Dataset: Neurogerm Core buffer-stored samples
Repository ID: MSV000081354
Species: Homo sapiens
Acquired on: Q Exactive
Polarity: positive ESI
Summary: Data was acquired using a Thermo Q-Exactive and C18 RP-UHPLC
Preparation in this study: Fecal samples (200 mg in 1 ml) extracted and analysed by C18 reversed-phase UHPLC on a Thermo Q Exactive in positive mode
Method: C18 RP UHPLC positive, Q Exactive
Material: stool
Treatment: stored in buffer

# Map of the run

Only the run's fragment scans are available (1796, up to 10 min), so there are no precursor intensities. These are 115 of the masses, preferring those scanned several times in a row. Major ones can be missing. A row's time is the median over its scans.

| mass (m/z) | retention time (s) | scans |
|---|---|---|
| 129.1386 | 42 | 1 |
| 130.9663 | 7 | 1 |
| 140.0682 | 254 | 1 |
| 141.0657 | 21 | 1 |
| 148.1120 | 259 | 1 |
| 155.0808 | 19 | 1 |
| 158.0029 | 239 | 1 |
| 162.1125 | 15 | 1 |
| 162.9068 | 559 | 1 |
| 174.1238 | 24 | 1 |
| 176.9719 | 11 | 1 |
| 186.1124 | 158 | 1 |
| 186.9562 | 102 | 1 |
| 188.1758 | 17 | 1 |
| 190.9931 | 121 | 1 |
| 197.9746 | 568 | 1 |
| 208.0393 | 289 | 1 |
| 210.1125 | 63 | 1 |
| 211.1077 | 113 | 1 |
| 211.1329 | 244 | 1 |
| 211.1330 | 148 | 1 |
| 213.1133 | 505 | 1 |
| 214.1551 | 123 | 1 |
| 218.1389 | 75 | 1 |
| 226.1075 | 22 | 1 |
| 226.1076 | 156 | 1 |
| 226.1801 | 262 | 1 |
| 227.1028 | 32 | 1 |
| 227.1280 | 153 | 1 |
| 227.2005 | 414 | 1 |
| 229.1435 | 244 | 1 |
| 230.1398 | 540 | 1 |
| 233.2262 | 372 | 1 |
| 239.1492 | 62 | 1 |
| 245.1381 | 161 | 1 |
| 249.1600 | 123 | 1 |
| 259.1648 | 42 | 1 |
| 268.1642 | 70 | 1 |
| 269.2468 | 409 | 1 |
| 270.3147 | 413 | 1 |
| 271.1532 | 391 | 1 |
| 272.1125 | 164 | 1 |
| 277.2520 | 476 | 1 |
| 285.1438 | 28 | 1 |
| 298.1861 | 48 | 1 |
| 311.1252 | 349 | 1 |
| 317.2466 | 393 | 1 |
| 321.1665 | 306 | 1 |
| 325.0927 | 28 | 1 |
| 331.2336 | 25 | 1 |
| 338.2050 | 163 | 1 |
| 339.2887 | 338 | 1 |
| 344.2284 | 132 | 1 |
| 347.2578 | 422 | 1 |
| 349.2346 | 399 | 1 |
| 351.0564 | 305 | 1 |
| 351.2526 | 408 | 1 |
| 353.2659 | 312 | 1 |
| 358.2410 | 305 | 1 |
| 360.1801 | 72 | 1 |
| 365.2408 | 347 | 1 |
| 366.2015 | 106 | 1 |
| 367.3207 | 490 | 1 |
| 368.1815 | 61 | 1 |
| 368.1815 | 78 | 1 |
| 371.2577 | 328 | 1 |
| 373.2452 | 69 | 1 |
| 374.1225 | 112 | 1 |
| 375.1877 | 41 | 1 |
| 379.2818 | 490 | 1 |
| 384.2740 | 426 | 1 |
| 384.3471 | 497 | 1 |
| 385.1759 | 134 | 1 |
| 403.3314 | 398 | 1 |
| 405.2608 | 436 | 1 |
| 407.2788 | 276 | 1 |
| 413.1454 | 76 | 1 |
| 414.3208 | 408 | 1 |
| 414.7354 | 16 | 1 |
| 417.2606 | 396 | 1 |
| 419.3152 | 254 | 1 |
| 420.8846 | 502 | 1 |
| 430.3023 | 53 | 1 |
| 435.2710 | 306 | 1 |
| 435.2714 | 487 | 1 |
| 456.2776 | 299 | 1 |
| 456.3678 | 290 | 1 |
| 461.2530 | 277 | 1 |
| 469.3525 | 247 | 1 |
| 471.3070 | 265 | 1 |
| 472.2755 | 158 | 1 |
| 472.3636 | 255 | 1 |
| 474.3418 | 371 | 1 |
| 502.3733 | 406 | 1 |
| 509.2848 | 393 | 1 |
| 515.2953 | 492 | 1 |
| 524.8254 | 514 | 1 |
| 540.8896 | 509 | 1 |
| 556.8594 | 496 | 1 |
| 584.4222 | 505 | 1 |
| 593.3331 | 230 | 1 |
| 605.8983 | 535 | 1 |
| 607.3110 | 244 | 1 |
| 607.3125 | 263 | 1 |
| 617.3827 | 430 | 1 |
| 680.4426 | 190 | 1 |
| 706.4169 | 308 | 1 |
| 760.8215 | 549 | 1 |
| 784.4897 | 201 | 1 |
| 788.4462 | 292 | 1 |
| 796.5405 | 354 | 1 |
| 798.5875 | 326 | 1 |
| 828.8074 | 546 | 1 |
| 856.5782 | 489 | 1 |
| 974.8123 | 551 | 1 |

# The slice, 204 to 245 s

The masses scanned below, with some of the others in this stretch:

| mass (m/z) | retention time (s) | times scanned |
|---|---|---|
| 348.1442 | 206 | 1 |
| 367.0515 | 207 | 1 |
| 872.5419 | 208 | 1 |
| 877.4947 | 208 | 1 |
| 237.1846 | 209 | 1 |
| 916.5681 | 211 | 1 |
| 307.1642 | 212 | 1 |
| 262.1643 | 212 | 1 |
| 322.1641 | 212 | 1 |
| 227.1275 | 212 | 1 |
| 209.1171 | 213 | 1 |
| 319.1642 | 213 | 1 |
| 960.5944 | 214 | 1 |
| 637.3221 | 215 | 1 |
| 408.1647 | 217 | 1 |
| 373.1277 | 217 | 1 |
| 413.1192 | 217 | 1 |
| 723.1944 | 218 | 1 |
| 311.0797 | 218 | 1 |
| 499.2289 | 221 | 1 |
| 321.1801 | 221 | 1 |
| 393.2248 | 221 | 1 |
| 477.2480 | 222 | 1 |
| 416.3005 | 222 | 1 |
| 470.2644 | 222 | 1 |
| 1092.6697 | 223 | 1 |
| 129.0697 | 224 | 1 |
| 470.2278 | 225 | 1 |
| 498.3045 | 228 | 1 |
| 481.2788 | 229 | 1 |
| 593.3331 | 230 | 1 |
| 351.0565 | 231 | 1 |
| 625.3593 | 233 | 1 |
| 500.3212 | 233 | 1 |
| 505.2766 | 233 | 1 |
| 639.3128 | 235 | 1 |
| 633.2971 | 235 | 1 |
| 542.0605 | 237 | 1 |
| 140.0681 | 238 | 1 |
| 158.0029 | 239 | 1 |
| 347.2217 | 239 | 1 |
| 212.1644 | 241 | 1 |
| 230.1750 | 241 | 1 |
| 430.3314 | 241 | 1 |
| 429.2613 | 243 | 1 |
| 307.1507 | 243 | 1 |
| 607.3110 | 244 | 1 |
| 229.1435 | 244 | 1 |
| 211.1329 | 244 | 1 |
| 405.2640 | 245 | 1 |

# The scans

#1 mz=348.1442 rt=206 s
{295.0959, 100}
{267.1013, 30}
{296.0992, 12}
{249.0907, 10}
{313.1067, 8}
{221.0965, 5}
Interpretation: The ion is C18H22NO6+.
Peak assignments: m/z 221.0965 C16H13O+; m/z 249.0907 C17H13O2+; m/z 267.1013 C17H15O3+; m/z 295.0959 C18H15O4+ (2 H2O + NH3 lost); m/z 313.1067 C18H17O5+ (H2O + NH3 lost)

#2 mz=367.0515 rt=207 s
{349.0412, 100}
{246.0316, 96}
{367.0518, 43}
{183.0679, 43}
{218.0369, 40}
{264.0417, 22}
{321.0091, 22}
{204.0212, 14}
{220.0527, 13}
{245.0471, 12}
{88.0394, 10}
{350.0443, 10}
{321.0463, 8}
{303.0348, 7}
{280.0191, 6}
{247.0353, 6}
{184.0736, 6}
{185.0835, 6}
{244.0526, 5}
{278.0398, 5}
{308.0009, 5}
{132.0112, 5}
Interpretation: Neutral losses: H2O to 349.0412, C2H6O to 321.0091. Fragments with one fitting formula: 88.0394 C3H6NO2+. Ranked ion formulas (unconfirmed): C16H16ClN2O4S+ 0.42.

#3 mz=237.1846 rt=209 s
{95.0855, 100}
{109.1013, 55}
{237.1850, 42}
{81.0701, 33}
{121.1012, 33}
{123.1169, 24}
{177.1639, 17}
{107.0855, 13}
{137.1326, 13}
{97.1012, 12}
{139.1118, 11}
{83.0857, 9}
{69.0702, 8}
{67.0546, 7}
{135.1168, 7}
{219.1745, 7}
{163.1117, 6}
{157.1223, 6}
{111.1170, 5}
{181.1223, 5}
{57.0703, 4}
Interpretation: The ion is C15H25O2+.
Peak assignments: m/z 57.0703 C4H9+; m/z 67.0546 C5H7+; m/z 69.0702 C5H9+; m/z 81.0701 C6H9+; m/z 83.0857 C6H11+; m/z 95.0855 C7H11+; m/z 97.1012 C7H13+; m/z 107.0855 C8H11+; m/z 109.1013 C8H13+; m/z 111.1170 C8H15+; m/z 121.1012 C9H13+; m/z 123.1169 C9H15+; m/z 135.1168 C10H15+; m/z 137.1326 C10H17+; m/z 139.1118 C9H15O+ (C6H10O lost); m/z 157.1223 C9H17O2+ (C6H8 lost); m/z 163.1117 C11H15O+ (C4H10O lost); m/z 177.1639 C13H21+ (C2H4O2 lost); m/z 181.1223 C11H17O2+ (C4H8 lost); m/z 219.1745 C15H23O+ (H2O lost); m/z 237.1850 C15H25O2+ (precursor)

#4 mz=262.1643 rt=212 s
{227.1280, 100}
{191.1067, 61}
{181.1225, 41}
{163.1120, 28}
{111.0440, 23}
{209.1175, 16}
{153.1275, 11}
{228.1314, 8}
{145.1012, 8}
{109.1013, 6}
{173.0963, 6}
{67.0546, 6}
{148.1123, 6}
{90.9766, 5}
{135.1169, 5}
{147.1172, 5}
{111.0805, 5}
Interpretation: Ion C12H24NO5+, likely [M+NH4]+ of C12H20O5; structure open.
Peak assignments: m/z 67.0546 C5H7+; m/z 109.1013 C8H13+; m/z 111.0440 C6H7O2+; m/z 111.0805 C7H11O+; m/z 135.1169 C10H15+; m/z 145.1012 C11H13+; m/z 147.1172 C11H15+; m/z 153.1275 C10H17O+; m/z 163.1120 C11H15O+; m/z 173.0963 C12H13O+; m/z 181.1225 C11H17O2+; m/z 191.1067 C12H15O2+; m/z 209.1175 C12H17O3+ (2 H2O + NH3 lost); m/z 227.1280 C12H19O4+ (H2O + NH3 lost)

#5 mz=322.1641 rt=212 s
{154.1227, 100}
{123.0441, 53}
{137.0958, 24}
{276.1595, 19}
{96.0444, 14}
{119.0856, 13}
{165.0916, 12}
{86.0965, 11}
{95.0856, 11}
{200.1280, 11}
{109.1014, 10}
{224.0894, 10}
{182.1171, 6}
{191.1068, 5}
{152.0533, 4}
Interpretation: Best formula C17H23NO5 as [M+H]+; not identified further.
Peak assignments: m/z 86.0965 C5H12N+; m/z 95.0856 C7H11+; m/z 96.0444 C5H6NO+; m/z 109.1014 C8H13+; m/z 119.0856 C9H11+; m/z 123.0441 C7H7O2+; m/z 137.0958 C9H13O+; m/z 154.1227 C9H16NO+; m/z 165.0916 C10H13O2+; m/z 182.1171 C10H16NO2+; m/z 191.1068 C12H15O2+; m/z 200.1280 C10H18NO3+; m/z 276.1595 C16H22NO3+ (CH2O2 lost)

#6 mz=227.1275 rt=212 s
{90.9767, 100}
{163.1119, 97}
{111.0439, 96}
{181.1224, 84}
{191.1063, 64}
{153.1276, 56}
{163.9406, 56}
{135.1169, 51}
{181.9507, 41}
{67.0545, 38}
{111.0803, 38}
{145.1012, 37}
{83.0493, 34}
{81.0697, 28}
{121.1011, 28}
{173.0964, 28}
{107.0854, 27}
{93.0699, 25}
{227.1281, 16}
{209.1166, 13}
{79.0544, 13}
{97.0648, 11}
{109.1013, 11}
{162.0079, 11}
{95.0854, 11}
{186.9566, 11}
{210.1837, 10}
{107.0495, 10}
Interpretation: Elutes with scan 4, and the two masses fit one molecule, C12H20O5, as [M+NH4]+ there and [M+H-H2O]+ here. So this ion is probably C12H19O4+.
Peak assignments: m/z 67.0545 C5H7+; m/z 79.0544 C6H7+; m/z 81.0697 C6H9+; m/z 83.0493 C5H7O+; m/z 93.0699 C7H9+; m/z 95.0854 C7H11+; m/z 97.0648 C6H9O+; m/z 107.0495 C7H7O+; m/z 107.0854 C8H11+; m/z 109.1013 C8H13+; m/z 111.0439 C6H7O2+; m/z 111.0803 C7H11O+; m/z 121.1011 C9H13+; m/z 135.1169 C10H15+ (C2H4O4 lost); m/z 145.1012 C11H13+; m/z 153.1276 C10H17O+ (C2H2O3 lost); m/z 163.1119 C11H15O+ (CH2O2 + H2O lost); m/z 173.0964 C12H13O+ (3 H2O lost); m/z 181.1224 C11H17O2+ (CH2O2 lost); m/z 191.1063 C12H15O2+ (2 H2O lost); m/z 209.1166 C12H17O3+ (H2O lost); m/z 227.1281 C12H19O4+ (precursor)

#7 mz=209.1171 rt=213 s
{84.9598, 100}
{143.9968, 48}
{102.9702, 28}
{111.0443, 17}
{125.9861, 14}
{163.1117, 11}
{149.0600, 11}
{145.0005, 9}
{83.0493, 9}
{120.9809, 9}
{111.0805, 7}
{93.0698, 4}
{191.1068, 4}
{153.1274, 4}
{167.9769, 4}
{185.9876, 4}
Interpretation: The ion is C12H17O3+. A better scan would help confirm this. Some main peaks are unassigned, so the spectrum may be mixed.

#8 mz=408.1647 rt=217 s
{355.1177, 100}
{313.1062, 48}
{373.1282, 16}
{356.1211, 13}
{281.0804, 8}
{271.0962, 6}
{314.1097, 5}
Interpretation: [M+NH4]+ of C20H22O8; best candidate, uncertain: COc1cc(CCC(=O)O)cc(-c2cc(CCC(=O)O)cc(OC)c2O)c1O.
Peak assignments: m/z 271.0962 C16H15O4+; m/z 281.0804 C17H13O4+; m/z 313.1062 C18H17O5+; m/z 355.1177 C20H19O6+ (2 H2O + NH3 lost); m/z 373.1282 C20H21O7+ (H2O + NH3 lost)
Candidates for C20H22O8 [M+NH4]+, with the chance of each: COc1cc(CCC(=O)O)cc(-c2cc(CCC(=O)O)cc(OC)c2O)c1O, p=64%; none of these, p=36%

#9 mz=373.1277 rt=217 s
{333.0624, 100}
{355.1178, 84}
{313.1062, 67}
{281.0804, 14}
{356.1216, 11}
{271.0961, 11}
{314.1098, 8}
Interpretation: Elutes with scan 8, and together they fit one molecule, C20H22O8, as [M+NH4]+ there and [M+H-H2O]+ here. So this ion is probably C20H21O7+.
Peak assignments: m/z 271.0961 C16H15O4+; m/z 281.0804 C17H13O4+ (C3H8O3 lost); m/z 313.1062 C18H17O5+ (C2H4O2 lost); m/z 355.1178 C20H19O6+ (H2O lost)

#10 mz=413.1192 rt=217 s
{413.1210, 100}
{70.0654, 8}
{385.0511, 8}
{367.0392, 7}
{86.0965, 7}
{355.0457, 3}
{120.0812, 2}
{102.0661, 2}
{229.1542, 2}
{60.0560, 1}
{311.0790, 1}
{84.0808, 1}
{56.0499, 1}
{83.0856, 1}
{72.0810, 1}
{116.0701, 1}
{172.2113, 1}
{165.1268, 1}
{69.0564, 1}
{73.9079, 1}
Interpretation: Comes out with scan 8, and the two masses fit one molecule, C20H22O8, as [M+NH4]+ there and [M+Na]+ here. From this scan alone: Fragments with one fitting formula: 120.0812 C8H10N+, 116.0701 C5H10NO2+, 102.0661 C3H8N3O+, 86.0965 C5H12N+, 84.0808 C5H10N+, 83.0856 C6H11+, 72.0810 C4H10N+, 70.0654 C4H8N+, 56.0499 C3H6N+. Possible markers: 120.0812 (phenylalanine immonium), 86.0965 (leucine or isoleucine immonium), 84.0808 (lysine or pipecolate immonium).

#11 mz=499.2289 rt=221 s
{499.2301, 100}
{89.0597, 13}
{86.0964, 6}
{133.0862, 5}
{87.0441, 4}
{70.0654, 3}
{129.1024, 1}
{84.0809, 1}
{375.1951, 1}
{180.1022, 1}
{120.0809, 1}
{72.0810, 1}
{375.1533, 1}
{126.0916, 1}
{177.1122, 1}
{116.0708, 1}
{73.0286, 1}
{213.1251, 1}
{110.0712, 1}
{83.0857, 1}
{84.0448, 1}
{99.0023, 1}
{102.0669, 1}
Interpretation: Fragments with one fitting formula: 133.0862 C6H13O3+, 129.1024 C6H13N2O+, 126.0916 C7H12NO+, 120.0809 C8H10N+, 116.0708 C5H10NO2+, 110.0712 C5H8N3+, 89.0597 C4H9O2+, 87.0441 C4H7O2+, 86.0964 C5H12N+, 84.0809 C5H10N+, 84.0448 C4H6NO+, 83.0857 C6H11+, 73.0286 C3H5O2+, 72.0810 C4H10N+, 70.0654 C4H8N+. Possible markers: 133.0862 (polyethylene glycol unit), 89.0597 (polyethylene glycol unit), 86.0964 (leucine or isoleucine immonium).

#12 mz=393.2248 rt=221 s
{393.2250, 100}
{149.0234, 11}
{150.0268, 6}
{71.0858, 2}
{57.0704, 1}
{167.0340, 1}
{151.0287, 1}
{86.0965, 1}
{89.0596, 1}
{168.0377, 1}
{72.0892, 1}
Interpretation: Fragments with one fitting formula: 89.0596 C4H9O2+, 86.0965 C5H12N+, 71.0858 C5H11+, 57.0704 C4H9+.

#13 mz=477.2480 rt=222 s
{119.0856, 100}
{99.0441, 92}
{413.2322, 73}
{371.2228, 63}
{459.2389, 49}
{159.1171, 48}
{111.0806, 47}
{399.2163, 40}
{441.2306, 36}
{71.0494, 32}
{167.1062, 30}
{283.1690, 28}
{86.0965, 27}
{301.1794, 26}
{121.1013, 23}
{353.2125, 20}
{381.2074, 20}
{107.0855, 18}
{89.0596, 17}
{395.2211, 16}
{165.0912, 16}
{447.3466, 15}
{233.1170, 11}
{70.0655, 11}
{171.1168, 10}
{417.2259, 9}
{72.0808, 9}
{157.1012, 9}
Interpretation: C26H37O8+ fits the precursor's mass; [M+H]+ of C26H36O8. Structure not assigned.
Peak assignments: m/z 71.0494 C4H7O+; m/z 89.0596 C4H9O2+; m/z 99.0441 C5H7O2+; m/z 107.0855 C8H11+; m/z 111.0806 C7H11O+; m/z 119.0856 C9H11+; m/z 121.1013 C9H13+; m/z 157.1012 C12H13+; m/z 159.1171 C12H15+; m/z 165.0912 C10H13O2+; m/z 167.1062 C10H15O2+; m/z 171.1168 C13H15+; m/z 233.1170 C14H17O3+; m/z 283.1690 C19H23O2+; m/z 301.1794 C19H25O3+; m/z 353.2125 C23H29O3+; m/z 371.2228 C23H31O4+; m/z 381.2074 C24H29O4+; m/z 395.2211 C25H31O4+; m/z 399.2163 C24H31O5+ (C2H6O3 lost); m/z 413.2322 C25H33O5+ (CH2O2 + H2O lost); m/z 417.2259 C24H33O6+ (C2H4O2 lost); m/z 459.2389 C26H35O7+ (H2O lost)

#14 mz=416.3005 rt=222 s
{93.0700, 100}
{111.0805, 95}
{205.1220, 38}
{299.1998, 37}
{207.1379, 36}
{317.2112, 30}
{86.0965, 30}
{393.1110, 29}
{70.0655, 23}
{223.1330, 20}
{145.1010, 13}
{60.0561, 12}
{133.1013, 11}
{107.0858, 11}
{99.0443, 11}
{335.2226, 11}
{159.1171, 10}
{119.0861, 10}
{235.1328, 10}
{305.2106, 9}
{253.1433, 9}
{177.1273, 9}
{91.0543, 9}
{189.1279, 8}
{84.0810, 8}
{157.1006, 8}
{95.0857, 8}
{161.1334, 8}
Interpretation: Ranked ion formulas (unconfirmed): C22H42NO6+ 0.70. Under C22H42NO6+: fragment formulas: 335.2226 C20H31O4+, 317.2112 C20H29O3+, 305.2106 C19H29O3+, 299.1998 C20H27O2+, 223.1330 C13H19O3+, 207.1379 C13H19O2+, 205.1220 C13H17O2+, 189.1279 C13H17O+, 177.1273 C12H17O+, 161.1334 C12H17+, 159.1171 C12H15+, 157.1006 C12H13+, 145.1010 C11H13+, 133.1013 C10H13+, 119.0861 C9H11+, 111.0805 C7H11O+, 107.0858 C8H11+, 99.0443 C5H7O2+, 95.0857 C7H11+, 93.0700 C7H9+, 91.0543 C7H7+, 86.0965 C5H12N+, 84.0810 C5H10N+, 70.0655 C4H8N+.

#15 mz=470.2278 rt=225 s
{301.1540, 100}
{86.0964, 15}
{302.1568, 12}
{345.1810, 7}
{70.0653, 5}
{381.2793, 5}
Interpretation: Fragments with one fitting formula: 86.0964 C5H12N+, 70.0653 C4H8N+.

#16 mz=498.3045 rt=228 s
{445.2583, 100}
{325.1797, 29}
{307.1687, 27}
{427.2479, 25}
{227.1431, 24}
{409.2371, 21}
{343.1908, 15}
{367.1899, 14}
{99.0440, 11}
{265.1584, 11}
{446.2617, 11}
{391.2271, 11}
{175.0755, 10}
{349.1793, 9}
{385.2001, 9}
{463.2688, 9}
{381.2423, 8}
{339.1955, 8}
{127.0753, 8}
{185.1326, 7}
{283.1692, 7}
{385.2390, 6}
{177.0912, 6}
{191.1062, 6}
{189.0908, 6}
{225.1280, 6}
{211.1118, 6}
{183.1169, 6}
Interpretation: Ion C26H44NO8+, likely [M+NH4]+ of C26H40O8; structure open.
Peak assignments: m/z 99.0440 C5H7O2+; m/z 127.0753 C7H11O2+; m/z 175.0755 C11H11O2+; m/z 177.0912 C11H13O2+; m/z 183.1169 C14H15+; m/z 185.1326 C14H17+; m/z 189.0908 C12H13O2+; m/z 191.1062 C12H15O2+; m/z 211.1118 C15H15O+; m/z 225.1280 C16H17O+; m/z 227.1431 C16H19O+; m/z 265.1584 C19H21O+; m/z 367.1899 C23H27O4+; m/z 381.2423 C25H33O3+; m/z 385.2001 C23H29O5+; m/z 385.2390 C24H33O4+; m/z 409.2371 C26H33O4+; m/z 427.2479 C26H35O5+; m/z 445.2583 C26H37O6+ (2 H2O + NH3 lost); m/z 463.2688 C26H39O7+ (H2O + NH3 lost)

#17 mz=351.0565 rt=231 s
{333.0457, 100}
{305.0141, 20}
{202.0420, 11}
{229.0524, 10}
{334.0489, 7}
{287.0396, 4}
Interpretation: Neutral losses: H2O to 333.0457, C2H6O to 305.0141. Ranked ion formulas (unconfirmed): C16H16ClN2O3S+ 0.35.

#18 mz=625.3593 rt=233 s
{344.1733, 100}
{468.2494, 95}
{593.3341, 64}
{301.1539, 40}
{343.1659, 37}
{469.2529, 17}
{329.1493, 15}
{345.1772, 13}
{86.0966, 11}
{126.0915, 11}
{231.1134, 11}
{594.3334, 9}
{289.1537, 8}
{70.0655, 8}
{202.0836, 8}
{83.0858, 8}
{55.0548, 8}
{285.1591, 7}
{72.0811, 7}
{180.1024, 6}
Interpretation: Ion C34H49N4O7+, likely [M+H]+ of C34H48N4O7; structure open. Likely class: Tetrapyrroles and derivatives.
Peak assignments: m/z 55.0548 C4H7+; m/z 70.0655 C4H8N+; m/z 72.0811 C4H10N+; m/z 83.0858 C6H11+; m/z 86.0966 C5H12N+; m/z 126.0915 C7H12NO+; m/z 180.1024 C10H14NO2+; m/z 231.1134 C13H15N2O2+; m/z 285.1591 C17H21N2O2+; m/z 289.1537 C16H21N2O3+; m/z 301.1539 C17H21N2O3+; m/z 329.1493 C18H21N2O4+; m/z 343.1659 C19H23N2O4+; m/z 344.1733 C19H24N2O4+•; m/z 468.2494 C26H34N3O5+; m/z 593.3341 C33H45N4O6+ (CH4O lost)

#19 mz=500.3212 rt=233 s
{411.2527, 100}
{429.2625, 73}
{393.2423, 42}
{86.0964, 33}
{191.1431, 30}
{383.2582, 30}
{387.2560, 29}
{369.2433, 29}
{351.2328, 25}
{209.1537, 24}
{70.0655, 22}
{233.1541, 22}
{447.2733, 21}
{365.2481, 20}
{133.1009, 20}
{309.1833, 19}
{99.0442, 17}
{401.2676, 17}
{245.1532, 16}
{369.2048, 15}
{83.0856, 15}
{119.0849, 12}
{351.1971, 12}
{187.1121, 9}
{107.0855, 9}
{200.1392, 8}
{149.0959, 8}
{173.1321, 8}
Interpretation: Ion formula probably C26H46NO8+.
Peak assignments: m/z 83.0856 C6H11+; m/z 99.0442 C5H7O2+; m/z 107.0855 C8H11+; m/z 119.0849 C9H11+; m/z 133.1009 C10H13+; m/z 149.0959 C10H13O+; m/z 173.1321 C13H17+; m/z 187.1121 C13H15O+; m/z 191.1431 C13H19O+; m/z 209.1537 C13H21O2+; m/z 233.1541 C15H21O2+; m/z 245.1532 C16H21O2+; m/z 351.2328 C24H31O2+; m/z 365.2481 C25H33O2+; m/z 369.2048 C23H29O4+; m/z 369.2433 C24H33O3+; m/z 383.2582 C25H35O3+; m/z 401.2676 C25H37O4+; m/z 411.2527 C26H35O4+; m/z 429.2625 C26H37O5+; m/z 447.2733 C26H39O6+ (2 H2O + NH3 lost)

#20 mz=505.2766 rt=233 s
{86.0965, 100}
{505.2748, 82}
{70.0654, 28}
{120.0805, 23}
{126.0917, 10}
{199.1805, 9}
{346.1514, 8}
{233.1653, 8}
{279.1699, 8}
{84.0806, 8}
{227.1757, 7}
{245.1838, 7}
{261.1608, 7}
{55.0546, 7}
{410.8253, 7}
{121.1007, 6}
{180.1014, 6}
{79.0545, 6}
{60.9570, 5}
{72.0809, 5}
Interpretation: Fragments with one fitting formula: 126.0917 C7H12NO+, 121.1007 C9H13+, 120.0805 C8H10N+, 86.0965 C5H12N+, 84.0806 C5H10N+, 79.0545 C6H7+, 70.0654 C4H8N+, 55.0546 C4H7+. Possible markers: 120.0805 (phenylalanine immonium), 86.0965 (leucine or isoleucine immonium), 70.0654 (proline immonium). Ranked ion formulas (unconfirmed): C23H41N2O10+ 0.13.

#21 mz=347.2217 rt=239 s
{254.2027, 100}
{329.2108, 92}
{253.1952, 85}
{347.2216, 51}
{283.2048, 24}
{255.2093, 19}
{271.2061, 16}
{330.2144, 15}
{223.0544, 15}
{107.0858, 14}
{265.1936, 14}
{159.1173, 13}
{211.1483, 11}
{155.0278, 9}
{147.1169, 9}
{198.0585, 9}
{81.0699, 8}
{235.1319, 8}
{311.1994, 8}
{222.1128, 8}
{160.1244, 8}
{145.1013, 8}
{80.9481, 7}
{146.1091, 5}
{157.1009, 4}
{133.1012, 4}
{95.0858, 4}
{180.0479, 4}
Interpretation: The ion is C21H31O4+.
Peak assignments: m/z 81.0699 C6H9+; m/z 95.0858 C7H11+; m/z 107.0858 C8H11+; m/z 133.1012 C10H13+; m/z 145.1013 C11H13+; m/z 147.1169 C11H15+; m/z 157.1009 C12H13+; m/z 159.1173 C12H15+; m/z 211.1483 C16H19+; m/z 235.1319 C14H19O3+; m/z 253.1952 C19H25+ (C2H6O4 lost); m/z 254.2027 C19H26+•; m/z 255.2093 C19H27+ (C2H4O4 lost); m/z 265.1936 C20H25+; m/z 271.2061 C19H27O+ (C2H4O3 lost); m/z 283.2048 C20H27O+ (CH2O2 + H2O lost); m/z 311.1994 C21H27O2+ (2 H2O lost); m/z 329.2108 C21H29O3+ (H2O lost); m/z 347.2216 C21H31O4+ (precursor)

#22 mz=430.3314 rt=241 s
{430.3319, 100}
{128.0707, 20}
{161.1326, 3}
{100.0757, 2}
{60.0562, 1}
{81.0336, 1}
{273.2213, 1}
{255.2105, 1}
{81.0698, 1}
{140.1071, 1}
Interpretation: Ion C27H44NO3+, likely [M+H]+ of C27H43NO3; structure open.
Peak assignments: m/z 81.0336 C5H5O+; m/z 81.0698 C6H9+; m/z 100.0757 C5H10NO+; m/z 128.0707 C6H10NO2+; m/z 140.1071 C8H14NO+; m/z 161.1326 C12H17+; m/z 255.2105 C19H27+; m/z 273.2213 C19H29O+; m/z 430.3319 C27H44NO3+ (precursor)

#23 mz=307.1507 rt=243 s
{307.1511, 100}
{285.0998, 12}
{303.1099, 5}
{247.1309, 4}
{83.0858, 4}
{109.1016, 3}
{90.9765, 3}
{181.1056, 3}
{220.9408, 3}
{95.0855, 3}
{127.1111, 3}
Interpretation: Neutral losses: C2H4O2 to 247.1309. Fragments with one fitting formula: 109.1016 C8H13+, 95.0855 C7H11+, 83.0858 C6H11+.

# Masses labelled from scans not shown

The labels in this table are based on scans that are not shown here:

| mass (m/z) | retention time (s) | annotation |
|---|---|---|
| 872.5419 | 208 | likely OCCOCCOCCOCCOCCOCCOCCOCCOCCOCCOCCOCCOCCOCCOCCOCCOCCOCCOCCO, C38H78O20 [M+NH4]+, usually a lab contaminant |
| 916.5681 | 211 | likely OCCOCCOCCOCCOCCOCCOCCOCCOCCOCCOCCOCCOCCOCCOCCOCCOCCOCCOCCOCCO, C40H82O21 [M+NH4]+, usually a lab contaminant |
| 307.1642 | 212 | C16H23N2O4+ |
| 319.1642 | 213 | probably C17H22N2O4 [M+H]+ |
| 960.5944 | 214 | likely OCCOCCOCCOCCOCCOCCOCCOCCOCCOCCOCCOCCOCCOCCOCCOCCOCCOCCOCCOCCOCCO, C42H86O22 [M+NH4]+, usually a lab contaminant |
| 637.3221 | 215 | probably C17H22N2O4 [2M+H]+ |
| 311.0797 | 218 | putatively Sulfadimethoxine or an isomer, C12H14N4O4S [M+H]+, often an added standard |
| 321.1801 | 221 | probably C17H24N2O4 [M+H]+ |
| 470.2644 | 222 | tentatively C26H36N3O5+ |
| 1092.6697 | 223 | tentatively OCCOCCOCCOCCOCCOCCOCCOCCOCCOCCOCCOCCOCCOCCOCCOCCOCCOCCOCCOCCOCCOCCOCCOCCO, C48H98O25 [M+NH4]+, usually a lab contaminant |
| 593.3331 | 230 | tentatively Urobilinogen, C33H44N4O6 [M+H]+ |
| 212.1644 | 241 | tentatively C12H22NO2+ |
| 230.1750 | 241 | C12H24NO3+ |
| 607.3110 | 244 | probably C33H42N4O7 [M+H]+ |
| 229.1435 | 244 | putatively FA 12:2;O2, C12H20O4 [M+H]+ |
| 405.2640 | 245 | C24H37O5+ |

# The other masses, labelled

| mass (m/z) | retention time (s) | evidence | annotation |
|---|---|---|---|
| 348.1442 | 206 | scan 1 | C18H22NO6+ |
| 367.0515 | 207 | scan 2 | not assigned |
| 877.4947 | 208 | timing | probably [M+Na]+ of the molecule that gives 872.5419 (C38H78O20), usually a lab contaminant |
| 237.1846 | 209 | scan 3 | C15H25O2+ |
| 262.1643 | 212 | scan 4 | probably C12H20O5 [M+NH4]+ |
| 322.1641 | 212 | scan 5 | probably C17H23NO5 [M+H]+ |
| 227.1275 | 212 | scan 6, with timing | probably [M+H-H2O]+ of the molecule that gives 262.1643 (C12H20O5) |
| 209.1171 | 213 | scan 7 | probably C12H17O3+ (the spectrum may be mixed) |
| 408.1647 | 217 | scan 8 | tentatively COc1cc(CCC(=O)O)cc(-c2cc(CCC(=O)O)cc(OC)c2O)c1O, C20H22O8 [M+NH4]+ |
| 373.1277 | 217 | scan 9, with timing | probably [M+H-H2O]+ of the molecule that gives 408.1647 (C20H22O8) |
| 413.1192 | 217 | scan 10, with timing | probably [M+Na]+ of the molecule that gives 408.1647 (C20H22O8) |
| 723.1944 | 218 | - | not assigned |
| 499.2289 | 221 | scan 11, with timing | probably [M+Na]+ of the molecule that gives 477.2480 (C26H36O8) |
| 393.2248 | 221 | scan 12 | not assigned |
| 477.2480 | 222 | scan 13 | probably C26H36O8 [M+H]+ |
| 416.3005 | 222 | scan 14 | not assigned |
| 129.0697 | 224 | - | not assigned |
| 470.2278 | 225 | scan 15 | not assigned |
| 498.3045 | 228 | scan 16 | probably C26H40O8 [M+NH4]+ |
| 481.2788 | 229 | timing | probably [M+H]+ of the molecule that gives 498.3045 (C26H40O8) |
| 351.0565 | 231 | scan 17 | not assigned |
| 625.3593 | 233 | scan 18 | probably C34H48N4O7 [M+H]+ |
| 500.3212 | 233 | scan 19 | tentatively C26H46NO8+ |
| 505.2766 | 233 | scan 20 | not assigned |
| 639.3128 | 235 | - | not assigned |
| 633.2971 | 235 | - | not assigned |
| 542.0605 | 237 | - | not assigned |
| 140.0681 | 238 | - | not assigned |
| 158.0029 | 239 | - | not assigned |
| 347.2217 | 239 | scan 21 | C21H31O4+ |
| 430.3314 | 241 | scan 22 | probably C27H43NO3 [M+H]+ |
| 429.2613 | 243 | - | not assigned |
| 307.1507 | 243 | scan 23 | not assigned |
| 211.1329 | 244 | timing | probably [M+H-H2O]+ of the molecule that gives 229.1435 (putatively FA 12:2;O2) |

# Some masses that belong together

- At 208 s, 2 masses probably come from one molecule, likely OCCOCCOCCOCCOCCOCCOCCOCCOCCOCCOCCOCCOCCOCCOCCOCCOCCOCCOCCO (C38H78O20), usually a lab contaminant: 872.5419 [M+NH4]+ and 877.4947 [M+Na]+.
- At 212 s, 2 masses probably come from one molecule, C12H20O5: 262.1643 [M+NH4]+ and 227.1275 [M+H-H2O]+.
- At 217 s, 3 masses probably come from one molecule, tentatively COc1cc(CCC(=O)O)cc(-c2cc(CCC(=O)O)cc(OC)c2O)c1O (C20H22O8): 408.1647 [M+NH4]+, 413.1192 [M+Na]+ and 373.1277 [M+H-H2O]+.
- At 222 s, 2 masses probably come from one molecule, C26H36O8: 477.2480 [M+H]+ and 499.2289 [M+Na]+.
- At 228 s, 2 masses probably come from one molecule, C26H40O8: 498.3045 [M+NH4]+ and 481.2788 [M+H]+.
- At 244 s, 2 masses probably come from one molecule, putatively FA 12:2;O2 (C12H20O4): 229.1435 [M+H]+ and 211.1329 [M+H-H2O]+.